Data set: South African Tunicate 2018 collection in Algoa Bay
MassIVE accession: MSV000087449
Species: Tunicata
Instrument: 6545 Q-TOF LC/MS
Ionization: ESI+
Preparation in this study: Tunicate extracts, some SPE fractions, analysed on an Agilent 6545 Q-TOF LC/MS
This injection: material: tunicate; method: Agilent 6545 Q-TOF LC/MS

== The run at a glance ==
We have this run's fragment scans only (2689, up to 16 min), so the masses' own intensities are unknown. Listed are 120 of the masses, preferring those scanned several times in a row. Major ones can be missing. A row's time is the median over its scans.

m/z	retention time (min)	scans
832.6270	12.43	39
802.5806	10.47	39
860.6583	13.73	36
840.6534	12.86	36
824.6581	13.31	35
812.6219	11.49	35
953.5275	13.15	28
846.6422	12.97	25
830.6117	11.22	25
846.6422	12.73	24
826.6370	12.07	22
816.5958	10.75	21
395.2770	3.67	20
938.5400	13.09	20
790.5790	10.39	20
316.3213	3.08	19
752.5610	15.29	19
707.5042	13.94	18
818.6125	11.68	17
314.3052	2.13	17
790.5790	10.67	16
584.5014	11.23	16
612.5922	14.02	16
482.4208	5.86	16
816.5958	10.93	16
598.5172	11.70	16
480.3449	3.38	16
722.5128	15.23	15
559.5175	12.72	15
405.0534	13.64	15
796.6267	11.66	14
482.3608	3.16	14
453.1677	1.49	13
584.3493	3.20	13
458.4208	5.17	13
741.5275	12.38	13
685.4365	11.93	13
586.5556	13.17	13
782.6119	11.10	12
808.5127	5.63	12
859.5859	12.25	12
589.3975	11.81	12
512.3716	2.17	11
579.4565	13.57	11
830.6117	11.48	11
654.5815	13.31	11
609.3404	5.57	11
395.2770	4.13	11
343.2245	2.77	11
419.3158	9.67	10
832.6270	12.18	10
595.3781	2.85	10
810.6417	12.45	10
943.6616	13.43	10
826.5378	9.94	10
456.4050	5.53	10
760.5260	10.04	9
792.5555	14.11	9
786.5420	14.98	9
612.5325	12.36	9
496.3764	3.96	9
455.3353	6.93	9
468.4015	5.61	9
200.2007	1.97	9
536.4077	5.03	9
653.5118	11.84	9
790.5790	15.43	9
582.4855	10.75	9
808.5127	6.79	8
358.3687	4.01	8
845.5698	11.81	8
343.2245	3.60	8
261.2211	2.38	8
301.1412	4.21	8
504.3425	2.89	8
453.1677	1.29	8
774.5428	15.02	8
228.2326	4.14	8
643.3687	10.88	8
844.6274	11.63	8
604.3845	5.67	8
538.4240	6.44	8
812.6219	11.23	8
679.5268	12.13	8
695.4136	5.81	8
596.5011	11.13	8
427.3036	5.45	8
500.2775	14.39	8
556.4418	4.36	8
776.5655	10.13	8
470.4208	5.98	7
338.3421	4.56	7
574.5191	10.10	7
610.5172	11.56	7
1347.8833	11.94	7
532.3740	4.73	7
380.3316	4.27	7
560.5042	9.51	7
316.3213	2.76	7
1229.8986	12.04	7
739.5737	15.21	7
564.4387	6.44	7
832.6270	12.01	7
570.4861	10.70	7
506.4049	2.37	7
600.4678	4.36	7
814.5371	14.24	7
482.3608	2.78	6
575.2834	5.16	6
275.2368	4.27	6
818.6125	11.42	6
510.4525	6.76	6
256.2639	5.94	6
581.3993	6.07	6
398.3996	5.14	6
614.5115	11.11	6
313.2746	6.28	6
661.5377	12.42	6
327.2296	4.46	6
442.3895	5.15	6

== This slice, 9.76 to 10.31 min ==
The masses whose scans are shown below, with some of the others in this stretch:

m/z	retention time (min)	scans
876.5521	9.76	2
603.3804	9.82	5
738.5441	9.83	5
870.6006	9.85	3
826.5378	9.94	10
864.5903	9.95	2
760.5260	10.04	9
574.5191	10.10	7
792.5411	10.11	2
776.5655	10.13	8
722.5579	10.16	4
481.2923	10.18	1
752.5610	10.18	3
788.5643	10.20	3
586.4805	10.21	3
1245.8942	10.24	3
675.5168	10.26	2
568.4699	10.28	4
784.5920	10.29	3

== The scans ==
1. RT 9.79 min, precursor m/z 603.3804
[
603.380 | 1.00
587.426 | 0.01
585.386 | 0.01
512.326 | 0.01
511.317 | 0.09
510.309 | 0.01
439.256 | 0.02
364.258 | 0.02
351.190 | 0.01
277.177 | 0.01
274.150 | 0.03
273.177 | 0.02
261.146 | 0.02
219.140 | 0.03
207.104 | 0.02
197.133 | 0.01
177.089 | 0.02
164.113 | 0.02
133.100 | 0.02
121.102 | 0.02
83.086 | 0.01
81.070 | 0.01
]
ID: By mass alone: 83.086 C6H11+, 81.070 C6H9+.

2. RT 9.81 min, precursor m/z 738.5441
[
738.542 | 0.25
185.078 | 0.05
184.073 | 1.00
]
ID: Ion C42H77NO7P+, likely [M+H]+ of C42H76NO7P; structure open. Likely class: Glycerophospholipids.

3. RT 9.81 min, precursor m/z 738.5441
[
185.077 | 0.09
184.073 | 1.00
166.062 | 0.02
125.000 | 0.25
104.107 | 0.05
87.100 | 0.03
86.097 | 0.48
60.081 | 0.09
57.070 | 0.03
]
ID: [M+H]+ of PC O-34:5, C42H76NO7P (rule-based lipid annotation).
Peak assignments:
- 60.081 C3H10N+
- 86.097 C5H12N+
- 104.107 C5H14NO+
- 125.000 C2H6O4P+

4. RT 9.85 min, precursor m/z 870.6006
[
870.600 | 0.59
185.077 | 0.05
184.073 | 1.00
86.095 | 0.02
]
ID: Tentative composition C51H85NO8P+. Likely class: Glycerophospholipids.

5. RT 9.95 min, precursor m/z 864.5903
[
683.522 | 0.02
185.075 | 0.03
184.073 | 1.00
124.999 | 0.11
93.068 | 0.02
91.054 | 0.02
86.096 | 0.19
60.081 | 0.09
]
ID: By mass alone: 86.096 C5H12N+, 60.081 C3H10N+.

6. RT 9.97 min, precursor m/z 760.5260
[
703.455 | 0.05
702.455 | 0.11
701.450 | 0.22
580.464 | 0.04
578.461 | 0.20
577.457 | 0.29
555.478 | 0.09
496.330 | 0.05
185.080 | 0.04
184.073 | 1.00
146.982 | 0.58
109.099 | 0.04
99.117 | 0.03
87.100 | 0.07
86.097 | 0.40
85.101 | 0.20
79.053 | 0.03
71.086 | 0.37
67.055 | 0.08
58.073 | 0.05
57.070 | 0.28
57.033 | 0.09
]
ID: The ion is C42H76NNaO7P+. Likely class: Glycerophospholipids.
Peak assignments:
- 57.033 C3H5O+
- 57.070 C4H9+
- 67.055 C5H7+
- 71.086 C5H11+
- 85.101 C6H13+
- 86.097 C5H12N+
- 146.982 C2H5NaO4P+
- 555.478 C37H63O3+
- 701.450 C39H67NaO7P+ (loss of C3H9N)

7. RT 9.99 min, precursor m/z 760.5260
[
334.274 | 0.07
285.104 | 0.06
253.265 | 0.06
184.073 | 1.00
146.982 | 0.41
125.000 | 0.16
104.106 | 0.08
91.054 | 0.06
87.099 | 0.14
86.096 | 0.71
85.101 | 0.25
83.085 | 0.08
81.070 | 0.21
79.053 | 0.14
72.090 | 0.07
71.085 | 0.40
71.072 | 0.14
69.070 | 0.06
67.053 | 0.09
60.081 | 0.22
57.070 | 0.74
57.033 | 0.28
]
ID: The ion is C42H76NNaO7P+. Likely class: Glycerophospholipids.
Peak assignments:
- 57.033 C3H5O+
- 57.070 C4H9+
- 60.081 C3H10N+
- 67.053 C5H7+
- 69.070 C5H9+
- 71.085 C5H11+
- 79.053 C6H7+
- 81.070 C6H9+
- 83.085 C6H11+
- 85.101 C6H13+
- 86.096 C5H12N+
- 91.054 C7H7+
- 146.982 C2H5NaO4P+
- 334.274 C21H36NO2+

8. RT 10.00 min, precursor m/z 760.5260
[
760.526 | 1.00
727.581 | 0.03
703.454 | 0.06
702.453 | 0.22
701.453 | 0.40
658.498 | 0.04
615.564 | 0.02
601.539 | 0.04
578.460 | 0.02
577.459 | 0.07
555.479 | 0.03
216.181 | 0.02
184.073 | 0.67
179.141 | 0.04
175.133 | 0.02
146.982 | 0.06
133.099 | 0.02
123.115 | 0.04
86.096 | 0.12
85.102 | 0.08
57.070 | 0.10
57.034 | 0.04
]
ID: The ion is C42H76NNaO7P+. Likely class: Glycerophospholipids.
Peak assignments:
- 57.034 C3H5O+
- 57.070 C4H9+
- 85.102 C6H13+
- 86.096 C5H12N+
- 146.982 C2H5NaO4P+
- 179.141 C10H20NaO+
- 555.479 C37H63O3+
- 701.453 C39H67NaO7P+ (loss of C3H9N)
- 760.526 C42H76NNaO7P+ (precursor)

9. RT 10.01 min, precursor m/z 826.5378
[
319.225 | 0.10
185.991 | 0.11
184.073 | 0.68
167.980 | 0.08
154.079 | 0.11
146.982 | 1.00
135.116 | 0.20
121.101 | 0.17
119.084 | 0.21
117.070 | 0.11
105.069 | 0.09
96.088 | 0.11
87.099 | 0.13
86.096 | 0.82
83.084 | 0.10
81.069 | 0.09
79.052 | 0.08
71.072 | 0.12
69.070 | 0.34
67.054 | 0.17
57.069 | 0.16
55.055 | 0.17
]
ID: Tentative composition C48H77NO8P+.
Peak assignments:
- 55.055 C4H7+
- 57.069 C4H9+
- 67.054 C5H7+
- 69.070 C5H9+
- 81.069 C6H9+
- 86.096 C5H12N+
- 105.069 C8H9+
- 117.070 C9H9+
- 121.101 C9H13+
- 135.116 C10H15+
- 319.225 C20H31O3+

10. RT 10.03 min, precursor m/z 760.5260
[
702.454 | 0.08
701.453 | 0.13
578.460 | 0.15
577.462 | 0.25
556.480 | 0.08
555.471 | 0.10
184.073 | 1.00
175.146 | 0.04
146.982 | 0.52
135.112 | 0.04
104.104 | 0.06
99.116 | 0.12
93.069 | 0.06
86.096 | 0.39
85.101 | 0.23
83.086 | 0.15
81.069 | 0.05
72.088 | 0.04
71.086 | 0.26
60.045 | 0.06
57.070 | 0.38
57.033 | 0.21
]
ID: The ion is C42H76NNaO7P+. Likely class: Glycerophospholipids.
Peak assignments:
- 57.033 C3H5O+
- 57.070 C4H9+
- 71.086 C5H11+
- 83.086 C6H11+
- 85.101 C6H13+
- 86.096 C5H12N+
- 99.116 C7H15+
- 146.982 C2H5NaO4P+
- 556.480 C31H68NNaO3P+
- 701.453 C39H67NaO7P+ (loss of C3H9N)

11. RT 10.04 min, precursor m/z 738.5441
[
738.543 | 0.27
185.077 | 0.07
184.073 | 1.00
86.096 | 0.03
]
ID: ether phosphatidylcholine; PC O-34:5; C42H76NO7P; [M+H]+.

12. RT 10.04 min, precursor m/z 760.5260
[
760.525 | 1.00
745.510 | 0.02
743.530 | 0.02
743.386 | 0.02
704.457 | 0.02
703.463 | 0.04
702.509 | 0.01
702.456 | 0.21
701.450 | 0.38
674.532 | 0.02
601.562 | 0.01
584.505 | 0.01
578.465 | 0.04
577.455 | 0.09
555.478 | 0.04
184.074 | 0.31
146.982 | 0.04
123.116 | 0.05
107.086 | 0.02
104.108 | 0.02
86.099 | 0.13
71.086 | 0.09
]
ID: Lipid PC O-34:5 (C42H76NO7P, [M+Na]+); chains and positions are not fixed.
Peak assignments:
- 71.086 C5H11+
- 107.086 C8H11+
- 123.116 C9H15+
- 146.982 C2H5NaO4P+
- 555.478 C37H63O3+
- 578.465 C33H66NNaO3P+
- 701.450 C39H67NaO7P+ (loss of C3H9N)
- 702.456 C39H68NaO7P+•
- 760.525 C42H76NNaO7P+ (precursor)

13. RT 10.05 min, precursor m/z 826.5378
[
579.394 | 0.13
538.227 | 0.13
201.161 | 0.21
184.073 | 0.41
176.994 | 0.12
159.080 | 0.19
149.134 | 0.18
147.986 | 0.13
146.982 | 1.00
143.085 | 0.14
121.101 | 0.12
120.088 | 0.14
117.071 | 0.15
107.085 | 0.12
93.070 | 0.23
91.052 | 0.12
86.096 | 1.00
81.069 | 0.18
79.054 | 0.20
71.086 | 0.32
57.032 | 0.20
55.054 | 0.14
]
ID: Probably PC 40:9;O, C48H78NO9P, as [M+H-H2O]+.
Peak assignments:
- 55.054 C4H7+
- 71.086 C5H11+
- 79.054 C6H7+
- 81.069 C6H9+
- 86.096 C5H12N+
- 93.070 C7H9+
- 107.085 C8H11+
- 121.101 C9H13+
- 143.085 C11H11+
- 159.080 C11H11O+
- 176.994 C5H6O5P+
- 579.394 C37H56O3P+

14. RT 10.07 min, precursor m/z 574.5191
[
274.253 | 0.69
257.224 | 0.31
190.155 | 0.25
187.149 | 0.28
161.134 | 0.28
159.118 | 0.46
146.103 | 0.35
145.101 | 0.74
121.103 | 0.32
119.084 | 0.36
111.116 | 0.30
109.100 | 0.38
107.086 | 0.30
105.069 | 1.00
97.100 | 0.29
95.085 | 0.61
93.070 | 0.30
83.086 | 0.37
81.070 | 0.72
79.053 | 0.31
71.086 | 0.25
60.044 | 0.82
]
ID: Tentative composition C37H68NO3+.
Peak assignments:
- 60.044 C2H6NO+
- 71.086 C5H11+
- 79.053 C6H7+
- 81.070 C6H9+
- 83.086 C6H11+
- 93.070 C7H9+
- 95.085 C7H11+
- 97.100 C7H13+
- 105.069 C8H9+
- 107.086 C8H11+
- 111.116 C8H15+
- 145.101 C11H13+
- 274.253 C19H32N+

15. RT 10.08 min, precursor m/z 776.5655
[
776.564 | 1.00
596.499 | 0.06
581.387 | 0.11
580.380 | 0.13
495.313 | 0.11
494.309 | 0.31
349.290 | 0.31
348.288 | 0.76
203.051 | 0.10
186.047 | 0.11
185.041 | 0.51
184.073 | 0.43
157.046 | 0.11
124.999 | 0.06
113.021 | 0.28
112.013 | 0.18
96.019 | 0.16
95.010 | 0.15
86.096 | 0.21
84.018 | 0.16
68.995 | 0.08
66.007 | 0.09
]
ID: By mass alone: 96.019 C3H2N3O+, 86.096 C5H12N+.

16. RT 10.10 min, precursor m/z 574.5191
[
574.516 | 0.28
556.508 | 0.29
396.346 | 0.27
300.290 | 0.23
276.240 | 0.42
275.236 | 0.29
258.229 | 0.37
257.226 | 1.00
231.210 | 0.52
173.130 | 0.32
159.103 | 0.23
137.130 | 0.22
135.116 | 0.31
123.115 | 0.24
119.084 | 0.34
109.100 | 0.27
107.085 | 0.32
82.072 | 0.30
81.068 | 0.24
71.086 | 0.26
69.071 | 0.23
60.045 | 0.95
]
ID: Tentative composition C37H68NO3+.
Peak assignments:
- 69.071 C5H9+
- 71.086 C5H11+
- 107.085 C8H11+
- 231.210 C17H27+
- 257.226 C19H29+
- 275.236 C19H31O+
- 300.290 C18H38NO2+
- 396.346 C24H46NO3+
- 556.508 C37H66NO2+ (loss of H2O)
- 574.516 C37H68NO3+ (precursor)

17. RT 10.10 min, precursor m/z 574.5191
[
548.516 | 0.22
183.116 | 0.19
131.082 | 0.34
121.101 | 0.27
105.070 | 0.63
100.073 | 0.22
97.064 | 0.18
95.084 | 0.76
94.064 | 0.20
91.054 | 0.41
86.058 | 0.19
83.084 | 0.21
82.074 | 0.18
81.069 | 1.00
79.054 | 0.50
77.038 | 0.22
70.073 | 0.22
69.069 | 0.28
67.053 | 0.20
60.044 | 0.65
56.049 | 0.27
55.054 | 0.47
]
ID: Tentative composition C37H68NO3+. A better scan would help confirm this.
Peak assignments:
- 55.054 C4H7+
- 69.069 C5H9+
- 77.038 C6H5+
- 79.054 C6H7+
- 81.069 C6H9+
- 91.054 C7H7+
- 95.084 C7H11+
- 97.064 C6H9O+
- 105.070 C8H9+
- 121.101 C9H13+
- 183.116 C14H15+

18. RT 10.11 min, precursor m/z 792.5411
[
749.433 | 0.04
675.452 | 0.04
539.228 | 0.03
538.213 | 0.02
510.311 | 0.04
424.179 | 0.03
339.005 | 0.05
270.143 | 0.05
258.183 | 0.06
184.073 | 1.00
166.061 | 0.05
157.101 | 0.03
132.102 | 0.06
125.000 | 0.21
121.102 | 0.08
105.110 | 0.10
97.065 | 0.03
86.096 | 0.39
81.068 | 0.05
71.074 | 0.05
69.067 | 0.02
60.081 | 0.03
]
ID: By mass alone: 132.102 C6H14NO2+, 121.102 C9H13+, 86.096 C5H12N+.

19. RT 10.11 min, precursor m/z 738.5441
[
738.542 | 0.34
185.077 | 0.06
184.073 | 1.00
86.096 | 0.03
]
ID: Level 3: PC O-34:5 | C42H76NO7P | [M+H]+.

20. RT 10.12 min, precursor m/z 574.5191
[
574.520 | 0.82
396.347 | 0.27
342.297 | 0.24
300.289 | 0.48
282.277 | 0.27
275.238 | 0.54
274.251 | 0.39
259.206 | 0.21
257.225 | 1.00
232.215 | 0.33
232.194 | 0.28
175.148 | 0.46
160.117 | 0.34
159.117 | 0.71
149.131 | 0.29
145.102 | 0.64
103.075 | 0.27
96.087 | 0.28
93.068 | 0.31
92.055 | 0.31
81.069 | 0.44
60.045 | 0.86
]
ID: Tentative composition C37H68NO3+.
Peak assignments:
- 60.045 C2H6NO+
- 103.075 C5H11O2+
- 159.117 C12H15+
- 175.148 C13H19+
- 257.225 C19H29+
- 259.206 C18H27O+
- 274.251 C19H32N+
- 275.238 C19H31O+
- 300.289 C18H38NO2+
- 396.347 C24H46NO3+
- 574.520 C37H68NO3+ (precursor)

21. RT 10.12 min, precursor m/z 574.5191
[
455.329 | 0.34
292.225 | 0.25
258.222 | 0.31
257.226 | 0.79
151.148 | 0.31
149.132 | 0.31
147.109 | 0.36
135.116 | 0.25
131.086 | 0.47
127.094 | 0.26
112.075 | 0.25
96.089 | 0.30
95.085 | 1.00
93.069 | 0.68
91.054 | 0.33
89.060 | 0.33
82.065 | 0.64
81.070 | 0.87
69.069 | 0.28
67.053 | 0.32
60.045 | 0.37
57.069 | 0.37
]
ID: Tentative composition C37H68NO3+. A better scan would help confirm this.
Peak assignments:
- 57.069 C4H9+
- 69.069 C5H9+
- 81.070 C6H9+
- 91.054 C7H7+
- 93.069 C7H9+
- 95.085 C7H11+
- 131.086 C10H11+
- 149.132 C11H17+
- 151.148 C11H19+
- 257.226 C19H29+
- 258.222 C18H28N+
- 292.225 C18H30NO2+

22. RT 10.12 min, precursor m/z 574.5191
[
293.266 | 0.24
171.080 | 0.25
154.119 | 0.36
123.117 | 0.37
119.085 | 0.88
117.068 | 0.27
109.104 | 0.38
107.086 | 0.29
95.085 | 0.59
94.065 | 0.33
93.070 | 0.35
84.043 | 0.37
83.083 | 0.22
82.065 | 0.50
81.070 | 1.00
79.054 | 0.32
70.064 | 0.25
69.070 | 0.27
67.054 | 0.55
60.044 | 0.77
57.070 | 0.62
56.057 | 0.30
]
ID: The ion is C37H68NO3+. A better scan would help confirm this.
Peak assignments:
- 57.070 C4H9+
- 67.054 C5H7+
- 69.070 C5H9+
- 79.054 C6H7+
- 81.070 C6H9+
- 93.070 C7H9+
- 95.085 C7H11+
- 107.086 C8H11+
- 119.085 C9H11+
- 123.117 C9H15+
- 171.080 C12H11O+

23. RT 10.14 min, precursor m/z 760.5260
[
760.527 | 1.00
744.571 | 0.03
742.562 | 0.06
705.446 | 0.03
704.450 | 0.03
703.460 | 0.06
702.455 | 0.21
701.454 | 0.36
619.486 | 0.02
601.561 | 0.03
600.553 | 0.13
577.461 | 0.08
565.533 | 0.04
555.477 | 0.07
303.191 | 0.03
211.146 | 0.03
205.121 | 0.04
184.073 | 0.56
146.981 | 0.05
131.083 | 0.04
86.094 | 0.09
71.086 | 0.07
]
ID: The ion is C42H76NNaO7P+. Likely class: Glycerophospholipids.
Peak assignments:
- 71.086 C5H11+
- 146.981 C2H5NaO4P+
- 205.121 C13H17O2+
- 303.191 C17H28NaO3+
- 701.454 C39H67NaO7P+ (loss of C3H9N)
- 702.455 C39H68NaO7P+•
- 760.527 C42H76NNaO7P+ (precursor)

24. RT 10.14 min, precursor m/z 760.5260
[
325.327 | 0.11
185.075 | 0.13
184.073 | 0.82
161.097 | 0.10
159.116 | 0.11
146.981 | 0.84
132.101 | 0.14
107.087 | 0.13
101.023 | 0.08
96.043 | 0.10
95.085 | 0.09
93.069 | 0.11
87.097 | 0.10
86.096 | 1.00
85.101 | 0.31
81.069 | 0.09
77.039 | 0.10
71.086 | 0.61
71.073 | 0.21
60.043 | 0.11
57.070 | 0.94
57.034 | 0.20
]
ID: Ion C42H76NNaO7P+, likely [M+Na]+ of C42H76NO7P; structure open. Likely class: Glycerophospholipids. A better scan would help confirm this.
Peak assignments:
- 57.034 C3H5O+
- 57.070 C4H9+
- 60.043 C2H6NO+
- 71.086 C5H11+
- 77.039 C6H5+
- 81.069 C6H9+
- 85.101 C6H13+
- 86.096 C5H12N+
- 93.069 C7H9+
- 95.085 C7H11+
- 96.043 C3H7NNaO+
- 101.023 C4H5O3+
- 132.101 C6H14NO2+
- 146.981 C2H5NaO4P+
- 159.116 C12H15+

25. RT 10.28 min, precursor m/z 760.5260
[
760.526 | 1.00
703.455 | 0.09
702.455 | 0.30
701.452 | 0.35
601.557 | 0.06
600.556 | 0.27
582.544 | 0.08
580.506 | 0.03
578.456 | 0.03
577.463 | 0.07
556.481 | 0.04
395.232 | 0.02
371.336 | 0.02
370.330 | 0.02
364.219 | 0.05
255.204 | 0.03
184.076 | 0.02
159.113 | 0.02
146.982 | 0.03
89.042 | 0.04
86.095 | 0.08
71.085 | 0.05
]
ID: Probably PC O-34:5, C42H76NO7P, as [M+Na]+.
Peak assignments:
- 71.085 C5H11+
- 86.095 C5H12N+
- 146.982 C2H5NaO4P+
- 370.330 C22H44NO3+
- 556.481 C31H68NNaO3P+
- 577.463 C39H61O3+
- 582.544 C36H72NO4+
- 701.452 C39H67NaO7P+ (loss of C3H9N)
- 702.455 C39H68NaO7P+•
- 703.455 C38H67NNaO7P+•
- 760.526 C42H76NNaO7P+ (precursor)

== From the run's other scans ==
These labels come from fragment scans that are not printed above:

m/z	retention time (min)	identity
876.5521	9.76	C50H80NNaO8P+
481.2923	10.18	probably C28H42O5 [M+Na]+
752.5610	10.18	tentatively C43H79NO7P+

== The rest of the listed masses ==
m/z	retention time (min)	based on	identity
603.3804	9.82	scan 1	no label
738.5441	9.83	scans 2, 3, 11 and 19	PC O-34:5, C42H76NO7P [M+H]+
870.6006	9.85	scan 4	tentatively C51H85NO8P+
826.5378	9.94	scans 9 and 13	likely PC 40:9;O, C48H78NO9P [M+H-H2O]+
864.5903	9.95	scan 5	no label
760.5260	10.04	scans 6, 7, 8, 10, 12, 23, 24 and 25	PC O-34:5, C42H76NO7P [M+Na]+
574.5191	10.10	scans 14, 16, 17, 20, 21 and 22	tentatively C37H68NO3+
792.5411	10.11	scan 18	no label
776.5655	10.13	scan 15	no label
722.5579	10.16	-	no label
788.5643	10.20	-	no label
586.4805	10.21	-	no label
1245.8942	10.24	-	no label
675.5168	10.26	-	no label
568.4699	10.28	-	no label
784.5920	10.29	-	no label